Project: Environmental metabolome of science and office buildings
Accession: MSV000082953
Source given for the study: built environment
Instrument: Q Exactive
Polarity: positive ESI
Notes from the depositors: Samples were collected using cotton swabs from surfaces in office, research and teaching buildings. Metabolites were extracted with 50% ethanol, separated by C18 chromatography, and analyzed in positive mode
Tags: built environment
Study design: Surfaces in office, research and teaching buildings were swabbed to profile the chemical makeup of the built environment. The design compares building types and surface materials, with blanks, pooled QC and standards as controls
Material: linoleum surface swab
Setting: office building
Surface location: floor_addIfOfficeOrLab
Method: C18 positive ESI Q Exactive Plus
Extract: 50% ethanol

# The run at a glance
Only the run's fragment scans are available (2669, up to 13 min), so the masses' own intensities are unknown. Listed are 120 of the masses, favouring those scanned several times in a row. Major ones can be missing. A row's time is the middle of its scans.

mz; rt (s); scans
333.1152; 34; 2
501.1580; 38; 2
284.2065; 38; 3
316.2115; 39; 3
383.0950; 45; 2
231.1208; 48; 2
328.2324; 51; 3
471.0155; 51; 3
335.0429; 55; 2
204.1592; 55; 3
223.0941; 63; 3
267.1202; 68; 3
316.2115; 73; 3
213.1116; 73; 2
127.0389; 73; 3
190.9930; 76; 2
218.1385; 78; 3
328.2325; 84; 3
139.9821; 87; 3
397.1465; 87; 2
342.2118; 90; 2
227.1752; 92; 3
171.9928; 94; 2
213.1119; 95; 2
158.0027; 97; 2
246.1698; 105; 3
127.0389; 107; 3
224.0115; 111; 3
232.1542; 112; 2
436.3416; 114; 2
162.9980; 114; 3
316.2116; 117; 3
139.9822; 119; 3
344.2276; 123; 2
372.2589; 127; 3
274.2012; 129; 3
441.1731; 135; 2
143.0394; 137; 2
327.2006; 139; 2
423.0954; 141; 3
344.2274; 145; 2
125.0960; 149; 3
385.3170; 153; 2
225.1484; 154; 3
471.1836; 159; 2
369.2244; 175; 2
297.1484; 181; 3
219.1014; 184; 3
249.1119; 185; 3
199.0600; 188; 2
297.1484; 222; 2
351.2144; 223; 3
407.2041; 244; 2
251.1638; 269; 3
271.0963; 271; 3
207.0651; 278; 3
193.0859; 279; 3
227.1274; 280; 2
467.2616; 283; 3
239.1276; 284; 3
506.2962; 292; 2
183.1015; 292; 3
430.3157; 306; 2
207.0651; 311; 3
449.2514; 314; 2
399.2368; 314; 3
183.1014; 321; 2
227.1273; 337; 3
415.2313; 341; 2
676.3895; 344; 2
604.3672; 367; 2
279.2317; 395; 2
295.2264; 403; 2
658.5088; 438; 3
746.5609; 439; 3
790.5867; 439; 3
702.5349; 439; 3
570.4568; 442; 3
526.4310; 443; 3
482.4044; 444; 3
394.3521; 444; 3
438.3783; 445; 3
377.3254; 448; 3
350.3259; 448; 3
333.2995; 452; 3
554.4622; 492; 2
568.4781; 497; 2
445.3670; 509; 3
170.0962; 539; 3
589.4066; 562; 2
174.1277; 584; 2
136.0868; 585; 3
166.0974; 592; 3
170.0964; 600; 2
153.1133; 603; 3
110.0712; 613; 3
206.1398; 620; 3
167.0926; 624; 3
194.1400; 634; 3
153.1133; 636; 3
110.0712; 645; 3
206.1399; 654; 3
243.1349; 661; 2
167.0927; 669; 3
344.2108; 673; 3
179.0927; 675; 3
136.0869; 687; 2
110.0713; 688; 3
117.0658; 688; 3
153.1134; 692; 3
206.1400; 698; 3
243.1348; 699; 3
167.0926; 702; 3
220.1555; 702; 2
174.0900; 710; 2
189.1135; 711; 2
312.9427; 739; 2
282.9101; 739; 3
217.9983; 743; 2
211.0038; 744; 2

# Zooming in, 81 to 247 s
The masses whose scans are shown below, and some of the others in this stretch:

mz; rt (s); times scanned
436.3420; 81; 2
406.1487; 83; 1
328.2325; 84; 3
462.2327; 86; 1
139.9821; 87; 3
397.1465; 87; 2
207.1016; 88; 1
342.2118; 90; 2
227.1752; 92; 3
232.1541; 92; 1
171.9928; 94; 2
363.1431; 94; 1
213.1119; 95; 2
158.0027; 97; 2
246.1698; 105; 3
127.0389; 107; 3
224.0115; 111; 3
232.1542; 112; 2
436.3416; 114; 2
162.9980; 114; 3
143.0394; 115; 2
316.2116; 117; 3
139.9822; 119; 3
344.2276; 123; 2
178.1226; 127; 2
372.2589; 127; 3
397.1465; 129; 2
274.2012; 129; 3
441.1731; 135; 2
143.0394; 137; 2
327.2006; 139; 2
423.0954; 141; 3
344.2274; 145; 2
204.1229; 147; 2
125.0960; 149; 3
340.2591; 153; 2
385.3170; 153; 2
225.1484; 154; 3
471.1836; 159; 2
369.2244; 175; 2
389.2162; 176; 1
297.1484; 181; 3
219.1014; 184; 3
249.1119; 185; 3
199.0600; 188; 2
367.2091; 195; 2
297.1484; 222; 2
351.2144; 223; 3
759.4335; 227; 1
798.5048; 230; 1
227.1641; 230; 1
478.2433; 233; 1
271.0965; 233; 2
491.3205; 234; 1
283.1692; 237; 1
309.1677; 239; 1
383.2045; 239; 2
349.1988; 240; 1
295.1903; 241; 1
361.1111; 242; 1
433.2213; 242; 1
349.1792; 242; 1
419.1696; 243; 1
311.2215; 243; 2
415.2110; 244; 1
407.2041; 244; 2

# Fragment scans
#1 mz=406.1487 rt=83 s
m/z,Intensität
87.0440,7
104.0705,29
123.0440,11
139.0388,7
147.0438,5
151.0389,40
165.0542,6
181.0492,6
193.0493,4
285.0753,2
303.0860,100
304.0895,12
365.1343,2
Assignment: Likely formula C20H23NO8 ([M+H]+, ion C20H24NO8+). (p = 0.95). Class: Flavonoids.
Annotated peaks:
  m/z 87.0440 C4H7O2+
  m/z 104.0705 C4H10NO2+
  m/z 123.0440 C7H7O2+
  m/z 139.0388 C7H7O3+
  m/z 147.0438 C9H7O2+
  m/z 151.0389 C8H7O3+
  m/z 165.0542 C9H9O3+
  m/z 181.0492 C9H9O4+
  m/z 193.0493 C10H9O4+
  m/z 303.0860 C16H15O6+ (loss of C4H9NO2)
Candidates for C20H23NO8 [M+H]+, with the chance of each:
  O=C(O)CCCNCc1c(O)cc(O)c2c1OC(c1ccc(O)c(O)c1)C(O)C2 (in silico) 0.20
  something else 0.80

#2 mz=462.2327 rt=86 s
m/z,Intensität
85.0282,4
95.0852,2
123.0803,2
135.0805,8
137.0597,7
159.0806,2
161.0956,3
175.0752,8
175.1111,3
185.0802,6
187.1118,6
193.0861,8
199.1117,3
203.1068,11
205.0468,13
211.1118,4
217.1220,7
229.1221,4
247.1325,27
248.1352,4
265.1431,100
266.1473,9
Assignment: Likely formula C21H32O10 ([M+NH4]+, ion C21H36NO10+). (p = 0.96). Class: Prenol lipids.
Annotated peaks:
  m/z 135.0805 C9H11O+
  m/z 137.0597 C8H9O2+
  m/z 175.0752 C11H11O2+
  m/z 185.0802 C9H13O4+
  m/z 187.1118 C13H15O+
  m/z 193.0861 C11H13O3+
  m/z 203.1068 C13H15O2+
  m/z 217.1220 C14H17O2+
  m/z 247.1325 C15H19O3+
  m/z 265.1431 C15H21O4+ (loss of C6H15NO6)
Candidates for C21H32O10 [M+NH4]+, with the chance of each:
  dihydrophaseic acid 4-O-glucoside, CC(C=CC1(O)C2(C)COC1(C)CC(OC1OC(CO)C(O)C(O)C1O)C2)=CC(=O)O 0.27
  CC1C2(OC3OC(CO)C(O)C(O)C3O)CC34CC(=O)OC3(CC(O)C4C)C1(C)CO2 0.05
  something else 0.68

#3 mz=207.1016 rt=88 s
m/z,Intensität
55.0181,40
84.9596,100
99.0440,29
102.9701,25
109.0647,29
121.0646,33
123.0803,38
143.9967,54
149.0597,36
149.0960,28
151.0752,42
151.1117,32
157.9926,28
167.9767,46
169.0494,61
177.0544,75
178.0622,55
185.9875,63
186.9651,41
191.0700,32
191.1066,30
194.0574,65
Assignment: Probably not a sample metabolite as such: calcium adduct ion, CaC6H19N2O3+. (p = 0.55)

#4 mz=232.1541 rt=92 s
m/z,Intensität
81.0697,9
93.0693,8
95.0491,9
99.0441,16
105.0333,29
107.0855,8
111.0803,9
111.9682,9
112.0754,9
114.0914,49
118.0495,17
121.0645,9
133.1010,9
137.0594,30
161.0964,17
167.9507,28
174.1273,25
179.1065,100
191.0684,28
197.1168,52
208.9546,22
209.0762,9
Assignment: Composition C11H22NO4+; not identified further. (p = 0.96).
Annotated peaks:
  m/z 81.0697 C6H9+ (loss of C5H13NO4)
  m/z 93.0693 C7H9+
  m/z 95.0491 C6H7O+
  m/z 99.0441 C5H7O2+ (loss of C6H15NO2)
  m/z 105.0333 C7H5O+
  m/z 107.0855 C8H11+
  m/z 111.0803 C7H11O+ (loss of C4H11NO3)
  m/z 121.0645 C8H9O+
  m/z 133.1010 C10H13+
  m/z 137.0594 C8H9O2+
  m/z 161.0964 C11H13O+
  m/z 179.1065 C11H15O2+ (loss of 2 H2O + NH3)
  m/z 197.1168 C11H17O3+ (loss of H2O + NH3)

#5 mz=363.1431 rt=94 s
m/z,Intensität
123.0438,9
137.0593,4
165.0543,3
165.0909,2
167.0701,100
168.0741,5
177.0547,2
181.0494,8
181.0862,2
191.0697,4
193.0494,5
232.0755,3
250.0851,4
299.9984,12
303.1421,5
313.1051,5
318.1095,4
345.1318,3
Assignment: Likely formula C19H22O7 ([M+H]+, ion C19H23O7+). (p = 0.97).
Annotated peaks:
  m/z 123.0438 C7H7O2+
  m/z 167.0701 C9H11O3+ (loss of C10H12O4)
  m/z 181.0494 C9H9O4+ (loss of C10H14O3)
  m/z 193.0494 C10H9O4+ (loss of C9H14O3)

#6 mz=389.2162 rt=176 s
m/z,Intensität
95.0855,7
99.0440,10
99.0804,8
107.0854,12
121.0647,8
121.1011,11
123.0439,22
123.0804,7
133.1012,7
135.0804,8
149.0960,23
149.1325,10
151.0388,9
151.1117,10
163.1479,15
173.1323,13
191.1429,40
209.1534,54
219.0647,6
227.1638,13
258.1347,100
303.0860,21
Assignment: Likely formula C19H32O8 ([M+H]+, ion C19H33O8+). (p = 0.89). Class: Fatty Acyls.
Annotated peaks:
  m/z 95.0855 C7H11+
  m/z 99.0440 C5H7O2+
  m/z 99.0804 C6H11O+
  m/z 107.0854 C8H11+
  m/z 121.0647 C8H9O+
  m/z 121.1011 C9H13+
  m/z 123.0439 C7H7O2+
  m/z 123.0804 C8H11O+
  m/z 133.1012 C10H13+
  m/z 135.0804 C9H11O+
  m/z 149.0960 C10H13O+
  m/z 149.1325 C11H17+
  m/z 151.0388 C8H7O3+
  m/z 151.1117 C10H15O+
  m/z 163.1479 C12H19+
  m/z 173.1323 C13H17+
  m/z 191.1429 C13H19O+ (loss of C6H14O7)
  m/z 209.1534 C13H21O2+ (loss of C6H12O6)
  m/z 227.1638 C13H23O3+ (loss of C6H10O5)

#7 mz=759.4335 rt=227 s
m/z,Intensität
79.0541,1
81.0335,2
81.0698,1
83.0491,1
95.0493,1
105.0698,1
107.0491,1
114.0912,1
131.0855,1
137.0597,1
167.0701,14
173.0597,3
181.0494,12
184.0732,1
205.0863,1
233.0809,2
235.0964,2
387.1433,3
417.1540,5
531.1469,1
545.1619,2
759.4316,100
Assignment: Likely formula C33H68O17 ([M+Na]+, ion C33H68NaO17+). This ion alone may not settle the call. (p = 0.87).
Annotated peaks:
  m/z 79.0541 C6H7+
  m/z 81.0335 C5H5O+
  m/z 81.0698 C6H9+
  m/z 83.0491 C5H7O+
  m/z 95.0493 C6H7O+
  m/z 105.0698 C8H9+
  m/z 107.0491 C7H7O+
  m/z 131.0855 C10H11+
  m/z 137.0597 C8H9O2+
  m/z 167.0701 C9H11O3+
  m/z 173.0597 C11H9O2+
  m/z 181.0494 C9H9O4+
  m/z 205.0863 C12H13O3+
  m/z 233.0809 C13H13O4+
  m/z 235.0964 C13H15O4+
  m/z 387.1433 C21H23O7+
  m/z 759.4316 C33H68NaO17+ (precursor)

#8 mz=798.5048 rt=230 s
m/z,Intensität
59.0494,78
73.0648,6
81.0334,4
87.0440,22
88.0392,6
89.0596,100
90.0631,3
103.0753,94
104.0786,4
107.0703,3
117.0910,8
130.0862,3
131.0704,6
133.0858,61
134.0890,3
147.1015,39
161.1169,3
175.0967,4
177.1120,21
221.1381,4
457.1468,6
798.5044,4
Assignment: Likely formula C35H72O18 ([M+NH4]+, ion C35H76NO18+). (p = 0.90). Class: Organooxygen compounds.
Annotated peaks:
  m/z 59.0494 C3H7O+
  m/z 73.0648 C4H9O+
  m/z 87.0440 C4H7O2+
  m/z 89.0596 C4H9O2+
  m/z 103.0753 C5H11O2+
  m/z 117.0910 C6H13O2+
  m/z 131.0704 C6H11O3+
  m/z 133.0858 C6H13O3+
  m/z 147.1015 C7H15O3+
  m/z 177.1120 C8H17O4+
  m/z 798.5044 C35H76NO18+ (precursor)
Candidates for C35H72O18 [M+NH4]+, with the chance of each:
  COCCOCCOCCOCCOCCOCCOCCOCCOCCOCCOCCOCCOCCOCCOCCOCCOCCO 0.45
  COCCOCCOCCOCCOCC(COCCOCCOCCOCCOC)(COCCOCCOCCOCCOC)COCC(O)CO 0.04
  something else 0.51

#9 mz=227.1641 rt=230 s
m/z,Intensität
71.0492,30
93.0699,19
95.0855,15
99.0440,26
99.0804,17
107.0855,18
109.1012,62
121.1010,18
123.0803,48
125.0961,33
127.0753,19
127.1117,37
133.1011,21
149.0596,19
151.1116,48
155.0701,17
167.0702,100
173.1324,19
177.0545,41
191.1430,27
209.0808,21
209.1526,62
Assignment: Likely formula C13H22O3 ([M+H]+, ion C13H23O3+). (p = 0.97).
Annotated peaks:
  m/z 71.0492 C4H7O+ (loss of C9H16O2)
  m/z 93.0699 C7H9+ (loss of C6H14O3)
  m/z 95.0855 C7H11+ (loss of C6H12O3)
  m/z 99.0440 C5H7O2+ (loss of C8H16O)
  m/z 99.0804 C6H11O+ (loss of C7H12O2)
  m/z 107.0855 C8H11+ (loss of C5H12O3)
  m/z 109.1012 C8H13+ (loss of C5H10O3)
  m/z 121.1010 C9H13+ (loss of C4H10O3)
  m/z 123.0803 C8H11O+ (loss of C5H12O2)
  m/z 127.0753 C7H11O2+ (loss of C6H12O)
  m/z 127.1117 C8H15O+ (loss of C5H8O2)
  m/z 133.1011 C10H13+
  m/z 151.1116 C10H15O+ (loss of C3H8O2)
  m/z 155.0701 C8H11O3+ (loss of C5H12)
  m/z 173.1324 C13H17+ (loss of 3 H2O)
  m/z 191.1430 C13H19O+ (loss of 2 H2O)
  m/z 209.1526 C13H21O2+ (loss of H2O)

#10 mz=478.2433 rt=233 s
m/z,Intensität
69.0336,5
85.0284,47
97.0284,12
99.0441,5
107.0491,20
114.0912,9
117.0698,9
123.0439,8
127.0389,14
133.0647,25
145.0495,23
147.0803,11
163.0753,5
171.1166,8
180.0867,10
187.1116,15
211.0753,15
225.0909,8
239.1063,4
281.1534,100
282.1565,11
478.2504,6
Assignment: [M+NH4]+ of C25H32O8; a weak lead is Aceroside I, OCC1OC(Oc2ccc3cc2Oc2ccc(cc2)CCC(O)CCCC3)C(O)C(O)C1O or something close to it. (p = 0.52).
Annotated peaks:
  m/z 69.0336 C4H5O+
  m/z 85.0284 C4H5O2+
  m/z 97.0284 C5H5O2+
  m/z 99.0441 C5H7O2+
  m/z 107.0491 C7H7O+
  m/z 117.0698 C9H9+
  m/z 123.0439 C7H7O2+
  m/z 127.0389 C6H7O3+
  m/z 133.0647 C9H9O+
  m/z 145.0495 C6H9O4+
  m/z 147.0803 C10H11O+
  m/z 163.0753 C10H11O2+
  m/z 171.1166 C13H15+
  m/z 180.0867 C6H14NO5+
  m/z 187.1116 C13H15O+
  m/z 211.0753 C14H11O2+
  m/z 225.0909 C15H13O2+
  m/z 239.1063 C16H15O2+
  m/z 281.1534 C19H21O2+ (loss of C6H15NO6)
Candidates for C25H32O8 [M+NH4]+, with the chance of each:
  Aceroside I, OCC1OC(Oc2ccc3cc2Oc2ccc(cc2)CCC(O)CCCC3)C(O)C(O)C1O 0.20
  Aceroside B1, OCC1OC(Oc2ccc3cc2Oc2ccc(cc2)CCCCC(O)CC3)C(O)C(O)C1O 0.10
  OCC1OC(Oc2cc3ccc2Oc2ccc(cc2)CCC(O)CCCC3)C(O)C(O)C1O 0.03
  something else 0.67

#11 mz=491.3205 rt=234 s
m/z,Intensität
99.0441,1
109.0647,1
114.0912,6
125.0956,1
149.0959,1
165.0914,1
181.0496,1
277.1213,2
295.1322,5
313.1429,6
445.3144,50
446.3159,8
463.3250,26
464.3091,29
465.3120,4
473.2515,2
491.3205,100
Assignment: Neutral losses: HCN to 464.3091, CO to 463.3250, CH2O2 to 445.3144. Fragments with one fitting formula: 114.0912 C6H12NO+. No formula scored well. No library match.

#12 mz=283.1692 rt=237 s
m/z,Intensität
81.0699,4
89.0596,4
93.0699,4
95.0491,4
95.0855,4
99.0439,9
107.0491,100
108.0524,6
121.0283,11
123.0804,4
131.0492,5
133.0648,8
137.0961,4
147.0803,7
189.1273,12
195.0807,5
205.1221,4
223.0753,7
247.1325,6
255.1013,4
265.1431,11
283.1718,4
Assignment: Likely formula C19H22O2 ([M+H]+, ion C19H23O2+). (p = 0.84).
Annotated peaks:
  m/z 95.0491 C6H7O+ (loss of C13H16O)
  m/z 95.0855 C7H11+ (loss of C12H12O2)
  m/z 99.0439 C5H7O2+ (loss of C14H16)
  m/z 107.0491 C7H7O+ (loss of C12H16O)
  m/z 121.0283 C7H5O2+ (loss of C12H18)
  m/z 131.0492 C9H7O+ (loss of C10H16O)
  m/z 133.0648 C9H9O+ (loss of C10H14O)
  m/z 147.0803 C10H11O+ (loss of C9H12O)
  m/z 189.1273 C13H17O+ (loss of C6H6O)
  m/z 195.0807 C14H11O+ (loss of C5H12O)
  m/z 205.1221 C13H17O2+ (loss of C6H6)
  m/z 283.1718 C19H23O2+ (precursor)
Candidates, with the chance of each:
  4-[1-(4-hydroxyphenyl)-3-methylcyclohexyl]phenol, CC1CCCC(c2ccc(O)cc2)(c2ccc(O)cc2)C1 as [M+H]+ 0.05
  4-[1-(4-hydroxyphenyl)cycloheptyl]phenol, Oc1ccc(C2(c3ccc(O)cc3)CCCCCC2)cc1 as [M+H]+ 0.05
  4-[3-(4-hydroxyphenyl)cycloheptyl]phenol, Oc1ccc(C2CCCCC(c3ccc(O)cc3)C2)cc1 as [M+H]+ 0.03
  Centrolobol, Oc1ccc(CCCCC(O)CCc2ccc(O)cc2)cc1 as [M+H-H2O]+ 0.03
  something else 0.84

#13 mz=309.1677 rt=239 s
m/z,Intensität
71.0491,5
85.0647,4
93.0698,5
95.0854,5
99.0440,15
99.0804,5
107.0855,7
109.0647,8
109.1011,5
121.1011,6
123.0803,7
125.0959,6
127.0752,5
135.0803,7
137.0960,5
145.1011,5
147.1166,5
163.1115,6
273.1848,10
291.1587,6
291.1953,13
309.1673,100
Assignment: Fragments with one fitting formula: 163.1115 C11H15O+, 147.1166 C11H15+, 145.1011 C11H13+, 137.0960 C9H13O+, 135.0803 C9H11O+, 127.0752 C7H11O2+, 123.0803 C8H11O+, 121.1011 C9H13+, 109.1011 C8H13+, 109.0647 C7H9O+, 107.0855 C8H11+, 99.0804 C6H11O+, 99.0440 C5H7O2+, 95.0854 C7H11+, 93.0698 C7H9+, 85.0647 C5H9O+, 71.0491 C4H7O+. No formula scored well. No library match.

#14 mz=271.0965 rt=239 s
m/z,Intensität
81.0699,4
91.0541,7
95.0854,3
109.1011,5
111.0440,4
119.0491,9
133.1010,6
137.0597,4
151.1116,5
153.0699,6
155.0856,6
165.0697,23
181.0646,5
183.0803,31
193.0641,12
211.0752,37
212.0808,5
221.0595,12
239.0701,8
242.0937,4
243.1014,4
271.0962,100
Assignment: [M+H]+ of C16H14O4; a weak lead is COc1cc(C=Cc2ccc(O)c(C=O)c2)ccc1O or something close to it. (p = 0.51). Class: Stilbenes.
Annotated peaks:
  m/z 81.0699 C6H9+ (loss of C10H6O4)
  m/z 91.0541 C7H7+ (loss of C9H8O4)
  m/z 111.0440 C6H7O2+ (loss of C10H8O2)
  m/z 119.0491 C8H7O+ (loss of C8H8O3)
  m/z 137.0597 C8H9O2+ (loss of C8H6O2)
  m/z 153.0699 C12H9+ (loss of C4H6O4)
  m/z 155.0856 C12H11+ (loss of C4H4O4)
  m/z 165.0697 C13H9+ (loss of C3H6O4)
  m/z 181.0646 C13H9O+ (loss of C3H6O3)
  m/z 183.0803 C13H11O+ (loss of C3H4O3)
  m/z 193.0641 C14H9O+ (loss of C2H6O3)
  m/z 211.0752 C14H11O2+ (loss of C2H4O2)
  m/z 221.0595 C15H9O2+
  m/z 239.0701 C15H11O3+ (loss of CH4O)
  m/z 242.0937 C15H14O3+•
  m/z 243.1014 C15H15O3+ (loss of CO)
  m/z 271.0962 C16H15O4+ (precursor)
Candidates for C16H14O4 [M+H]+, with the chance of each:
  COc1cc(C=Cc2ccc(O)c(C=O)c2)ccc1O 0.12
  COc1cc(C=Cc2ccc(O)cc2)cc(C=O)c1O (in silico) 0.05
  something else 0.83

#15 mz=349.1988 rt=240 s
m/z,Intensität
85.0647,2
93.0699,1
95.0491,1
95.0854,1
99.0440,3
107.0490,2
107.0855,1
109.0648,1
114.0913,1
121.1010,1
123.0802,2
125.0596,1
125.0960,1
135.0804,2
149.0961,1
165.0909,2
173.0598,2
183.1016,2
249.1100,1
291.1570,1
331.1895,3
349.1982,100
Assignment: Tentative composition C18H30NaO5+. This scan alone may not settle the call. (p = 0.80).
Annotated peaks:
  m/z 85.0647 C5H9O+
  m/z 93.0699 C7H9+
  m/z 95.0491 C6H7O+
  m/z 95.0854 C7H11+
  m/z 99.0440 C5H7O2+
  m/z 107.0490 C7H7O+
  m/z 107.0855 C8H11+
  m/z 109.0648 C7H9O+
  m/z 121.1010 C9H13+
  m/z 123.0802 C8H11O+
  m/z 125.0596 C7H9O2+
  m/z 135.0804 C9H11O+
  m/z 149.0961 C10H13O+
  m/z 165.0909 C10H13O2+ (loss of C8H17NaO3)
  m/z 173.0598 C11H9O2+
  m/z 183.1016 C10H15O3+ (loss of C8H15NaO2)
  m/z 249.1100 C12H18NaO4+ (loss of C6H12O)
  m/z 291.1570 C15H24NaO4+ (loss of C3H6O)
  m/z 349.1982 C18H30NaO5+ (precursor)

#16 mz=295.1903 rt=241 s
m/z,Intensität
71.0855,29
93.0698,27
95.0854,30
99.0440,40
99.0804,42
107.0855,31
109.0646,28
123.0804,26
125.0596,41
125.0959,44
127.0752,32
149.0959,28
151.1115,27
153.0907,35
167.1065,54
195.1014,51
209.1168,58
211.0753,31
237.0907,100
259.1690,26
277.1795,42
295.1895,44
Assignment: Likely formula C17H26O4 ([M+H]+, ion C17H27O4+). (p = 0.80).
Annotated peaks:
  m/z 71.0855 C5H11+
  m/z 93.0698 C7H9+
  m/z 95.0854 C7H11+
  m/z 99.0440 C5H7O2+ (loss of C12H20O2)
  m/z 99.0804 C6H11O+ (loss of C11H16O3)
  m/z 107.0855 C8H11+ (loss of C9H16O4)
  m/z 109.0646 C7H9O+ (loss of C10H18O3)
  m/z 123.0804 C8H11O+ (loss of C9H16O3)
  m/z 125.0596 C7H9O2+ (loss of C10H18O2)
  m/z 127.0752 C7H11O2+ (loss of C10H16O2)
  m/z 149.0959 C10H13O+ (loss of C7H14O3)
  m/z 151.1115 C10H15O+ (loss of C7H12O3)
  m/z 153.0907 C9H13O2+ (loss of C8H14O2)
  m/z 167.1065 C10H15O2+ (loss of C7H12O2)
  m/z 195.1014 C11H15O3+ (loss of C6H12O)
  m/z 209.1168 C12H17O3+ (loss of C5H10O)
  m/z 259.1690 C17H23O2+ (loss of 2 H2O)
  m/z 277.1795 C17H25O3+ (loss of H2O)
  m/z 295.1895 C17H27O4+ (precursor)

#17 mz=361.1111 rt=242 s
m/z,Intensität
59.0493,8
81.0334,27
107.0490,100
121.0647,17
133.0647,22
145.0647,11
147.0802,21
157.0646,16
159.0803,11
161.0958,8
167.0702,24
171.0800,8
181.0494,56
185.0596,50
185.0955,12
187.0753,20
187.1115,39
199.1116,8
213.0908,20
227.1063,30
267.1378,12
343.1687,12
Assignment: Tentative composition C15H21O10+. This scan alone may not settle the call. (p = 0.57).
Annotated peaks:
  m/z 59.0493 C3H7O+
  m/z 81.0334 C5H5O+
  m/z 107.0490 C7H7O+
  m/z 121.0647 C8H9O+
  m/z 133.0647 C9H9O+
  m/z 145.0647 C10H9O+
  m/z 147.0802 C10H11O+
  m/z 157.0646 C11H9O+
  m/z 159.0803 C11H11O+
  m/z 161.0958 C11H13O+
  m/z 167.0702 C9H11O3+ (loss of C6H10O7)
  m/z 171.0800 C12H11O+
  m/z 181.0494 C9H9O4+ (loss of C6H12O6)
  m/z 185.0596 C12H9O2+
  m/z 185.0955 C13H13O+
  m/z 187.0753 C12H11O2+
  m/z 187.1115 C13H15O+ (loss of C2H6O9)
  m/z 213.0908 C14H13O2+
Candidates for C15H20O10 [M+H]+, with the chance of each:
  COc1cc(C(=O)OCC2OC(O)C(O)C(O)C2O)cc(OC)c1O 0.14
  something else 0.86

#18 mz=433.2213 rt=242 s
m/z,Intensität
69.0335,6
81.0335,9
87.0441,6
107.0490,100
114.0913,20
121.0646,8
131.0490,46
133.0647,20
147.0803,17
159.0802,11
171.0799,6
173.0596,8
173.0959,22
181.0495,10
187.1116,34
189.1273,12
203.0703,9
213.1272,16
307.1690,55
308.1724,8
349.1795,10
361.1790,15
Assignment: Likely formula C24H32O7 ([M+H]+, ion C24H33O7+). (p = 0.78).
Annotated peaks:
  m/z 69.0335 C4H5O+
  m/z 81.0335 C5H5O+
  m/z 87.0441 C4H7O2+
  m/z 107.0490 C7H7O+
  m/z 121.0646 C8H9O+
  m/z 131.0490 C9H7O+
  m/z 133.0647 C9H9O+
  m/z 147.0803 C10H11O+
  m/z 159.0802 C11H11O+
  m/z 171.0799 C12H11O+
  m/z 173.0596 C11H9O2+
  m/z 173.0959 C12H13O+
  m/z 181.0495 C9H9O4+
  m/z 187.1116 C13H15O+
  m/z 189.1273 C13H17O+
  m/z 203.0703 C12H11O3+
  m/z 213.1272 C15H17O+
  m/z 307.1690 C21H23O2+
  m/z 349.1795 C23H25O3+
  m/z 361.1790 C24H25O3+

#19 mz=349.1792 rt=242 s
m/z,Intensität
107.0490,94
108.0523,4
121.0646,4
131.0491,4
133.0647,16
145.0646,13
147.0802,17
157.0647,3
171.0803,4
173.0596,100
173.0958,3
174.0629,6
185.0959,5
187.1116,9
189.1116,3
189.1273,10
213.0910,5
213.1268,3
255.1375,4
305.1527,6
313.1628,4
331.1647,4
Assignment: Tentative composition C23H25O3+. (p = 0.58).
Annotated peaks:
  m/z 107.0490 C7H7O+
  m/z 131.0491 C9H7O+
  m/z 133.0647 C9H9O+
  m/z 145.0646 C10H9O+
  m/z 147.0802 C10H11O+
  m/z 173.0596 C11H9O2+ (loss of C12H16O)
  m/z 185.0959 C13H13O+ (loss of C10H12O2)
  m/z 187.1116 C13H15O+ (loss of C10H10O2)
  m/z 189.1273 C13H17O+ (loss of C10H8O2)
  m/z 213.0910 C14H13O2+ (loss of C9H12O)
  m/z 305.1527 C21H21O2+ (loss of C2H4O)

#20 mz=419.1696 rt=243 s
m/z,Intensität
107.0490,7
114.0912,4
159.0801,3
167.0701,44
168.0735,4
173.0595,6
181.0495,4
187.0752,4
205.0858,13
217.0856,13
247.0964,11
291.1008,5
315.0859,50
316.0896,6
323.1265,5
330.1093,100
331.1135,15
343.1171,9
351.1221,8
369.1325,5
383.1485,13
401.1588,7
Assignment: Likely syringaresinol, COc1cc(C2OCC3C(c4cc(OC)c(O)c(OC)c4)OCC23)cc(OC)c1O or a close isomer (C22H26O8, [M+H]+). (p = 0.80).
Annotated peaks:
  m/z 107.0490 C7H7O+
  m/z 167.0701 C9H11O3+
  m/z 173.0595 C11H9O2+
  m/z 181.0495 C9H9O4+
  m/z 187.0752 C12H11O2+
  m/z 205.0858 C12H13O3+
  m/z 217.0856 C13H13O3+
  m/z 247.0964 C14H15O4+ (loss of C8H12O4)
  m/z 291.1008 C19H15O3+
  m/z 315.0859 C17H15O6+ (loss of C5H12O2)
  m/z 323.1265 C20H19O4+
  m/z 330.1093 C18H18O6+•
  m/z 343.1171 C19H19O6+ (loss of C3H8O2)
  m/z 351.1221 C21H19O5+
  m/z 369.1325 C21H21O6+
  m/z 383.1485 C22H23O6+ (loss of 2 H2O)
  m/z 401.1588 C22H25O7+ (loss of H2O)
Candidates for C22H26O8 [M+H]+, with the chance of each:
  syringaresinol, COc1cc(C2OCC3C(c4cc(OC)c(O)c(OC)c4)OCC23)cc(OC)c1O 0.34
  something else 0.66

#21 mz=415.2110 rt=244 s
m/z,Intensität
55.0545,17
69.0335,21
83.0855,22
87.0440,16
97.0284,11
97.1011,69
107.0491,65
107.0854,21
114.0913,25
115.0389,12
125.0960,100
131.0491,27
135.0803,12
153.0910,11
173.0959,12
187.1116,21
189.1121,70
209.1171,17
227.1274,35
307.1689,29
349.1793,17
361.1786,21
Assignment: Likely formula C24H30O6 ([M+H]+, ion C24H31O6+). (p = 0.85).
Annotated peaks:
  m/z 55.0545 C4H7+
  m/z 69.0335 C4H5O+
  m/z 83.0855 C6H11+
  m/z 87.0440 C4H7O2+
  m/z 97.0284 C5H5O2+
  m/z 97.1011 C7H13+
  m/z 107.0491 C7H7O+
  m/z 107.0854 C8H11+
  m/z 115.0389 C5H7O3+
  m/z 131.0491 C9H7O+
  m/z 135.0803 C9H11O+
  m/z 153.0910 C9H13O2+
  m/z 173.0959 C12H13O+
  m/z 187.1116 C13H15O+
  m/z 189.1121 C9H17O4+
  m/z 209.1171 C12H17O3+
  m/z 227.1274 C12H19O4+ (loss of C12H12O2)
  m/z 307.1689 C21H23O2+ (loss of C3H8O4)
  m/z 349.1793 C23H25O3+
  m/z 361.1786 C24H25O3+ (loss of 3 H2O)

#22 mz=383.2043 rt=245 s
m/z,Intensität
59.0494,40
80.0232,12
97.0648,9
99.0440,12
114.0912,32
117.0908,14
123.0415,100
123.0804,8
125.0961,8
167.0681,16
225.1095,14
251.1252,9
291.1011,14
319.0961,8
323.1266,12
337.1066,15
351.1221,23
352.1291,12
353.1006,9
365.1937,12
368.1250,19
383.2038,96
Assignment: Tentative composition C18H32NaO7+. This ion alone may not settle the call. (p = 0.51).
Annotated peaks:
  m/z 59.0494 C3H7O+
  m/z 97.0648 C6H9O+
  m/z 99.0440 C5H7O2+
  m/z 117.0908 C6H13O2+
  m/z 123.0415 C5H8NaO2+
  m/z 123.0804 C8H11O+
  m/z 167.0681 C7H12NaO3+
  m/z 225.1095 C10H18NaO4+ (loss of C8H14O3)
  m/z 251.1252 C12H20NaO4+ (loss of C6H12O3)
  m/z 365.1937 C18H30NaO6+ (loss of H2O)
  m/z 383.2038 C18H32NaO7+ (precursor)

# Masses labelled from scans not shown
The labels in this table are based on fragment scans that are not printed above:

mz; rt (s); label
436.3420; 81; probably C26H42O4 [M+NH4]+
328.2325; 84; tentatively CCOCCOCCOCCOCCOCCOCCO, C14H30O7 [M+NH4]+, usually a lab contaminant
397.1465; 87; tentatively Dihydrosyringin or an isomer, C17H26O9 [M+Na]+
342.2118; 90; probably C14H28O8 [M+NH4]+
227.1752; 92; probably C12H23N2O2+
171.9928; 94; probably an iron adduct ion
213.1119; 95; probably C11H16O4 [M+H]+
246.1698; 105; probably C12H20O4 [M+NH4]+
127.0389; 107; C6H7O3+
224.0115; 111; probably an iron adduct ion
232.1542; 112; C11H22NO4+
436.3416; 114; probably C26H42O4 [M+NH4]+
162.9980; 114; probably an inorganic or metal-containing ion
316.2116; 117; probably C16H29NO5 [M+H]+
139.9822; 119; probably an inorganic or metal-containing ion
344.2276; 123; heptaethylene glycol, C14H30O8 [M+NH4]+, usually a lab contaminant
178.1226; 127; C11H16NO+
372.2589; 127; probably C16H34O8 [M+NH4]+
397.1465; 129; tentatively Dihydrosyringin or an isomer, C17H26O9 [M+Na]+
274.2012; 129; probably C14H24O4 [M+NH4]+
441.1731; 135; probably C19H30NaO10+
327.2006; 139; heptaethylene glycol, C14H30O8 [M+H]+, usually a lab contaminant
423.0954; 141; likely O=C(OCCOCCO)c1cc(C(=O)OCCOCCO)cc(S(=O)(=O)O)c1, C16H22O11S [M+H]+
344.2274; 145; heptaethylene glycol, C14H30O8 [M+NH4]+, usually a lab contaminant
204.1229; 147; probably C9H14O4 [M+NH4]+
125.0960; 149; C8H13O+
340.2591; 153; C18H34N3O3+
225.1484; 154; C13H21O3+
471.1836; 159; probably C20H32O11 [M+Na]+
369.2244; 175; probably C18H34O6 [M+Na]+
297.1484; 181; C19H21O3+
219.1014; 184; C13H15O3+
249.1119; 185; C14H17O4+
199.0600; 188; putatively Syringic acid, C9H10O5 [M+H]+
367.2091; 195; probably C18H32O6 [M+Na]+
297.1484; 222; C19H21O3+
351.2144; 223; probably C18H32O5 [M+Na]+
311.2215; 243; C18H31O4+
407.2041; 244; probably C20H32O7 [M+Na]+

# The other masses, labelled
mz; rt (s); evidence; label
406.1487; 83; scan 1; probably C20H23NO8 [M+H]+
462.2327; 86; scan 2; probably C21H32O10 [M+NH4]+
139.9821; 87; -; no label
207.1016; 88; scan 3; probably a calcium adduct ion
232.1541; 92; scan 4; C11H22NO4+
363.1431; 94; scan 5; probably C19H22O7 [M+H]+
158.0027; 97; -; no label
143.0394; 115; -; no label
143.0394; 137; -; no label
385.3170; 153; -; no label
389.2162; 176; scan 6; probably C19H32O8 [M+H]+
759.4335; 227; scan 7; probably C33H68O17 [M+Na]+
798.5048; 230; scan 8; probably C35H72O18 [M+NH4]+, in a PEG-type series, so probably a contaminant
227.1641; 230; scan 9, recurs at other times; probably C13H22O3 [M+H]+ (perhaps background, or a peak's tail)
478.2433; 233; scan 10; tentatively Aceroside I or an isomer, C25H32O8 [M+NH4]+
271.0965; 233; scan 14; tentatively COc1cc(C=Cc2ccc(O)c(C=O)c2)ccc1O or an isomer, C16H14O4 [M+H]+
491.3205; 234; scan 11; no label
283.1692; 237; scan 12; probably C19H22O2 [M+H]+
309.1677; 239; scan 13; no label
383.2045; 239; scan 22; tentatively C18H32NaO7+
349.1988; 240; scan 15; tentatively C18H30NaO5+
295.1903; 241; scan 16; probably C17H26O4 [M+H]+
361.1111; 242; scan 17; tentatively C15H21O10+
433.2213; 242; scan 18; probably C24H32O7 [M+H]+
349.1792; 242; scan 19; tentatively C23H25O3+
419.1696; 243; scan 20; likely syringaresinol or an isomer, C22H26O8 [M+H]+
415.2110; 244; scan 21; probably C24H30O6 [M+H]+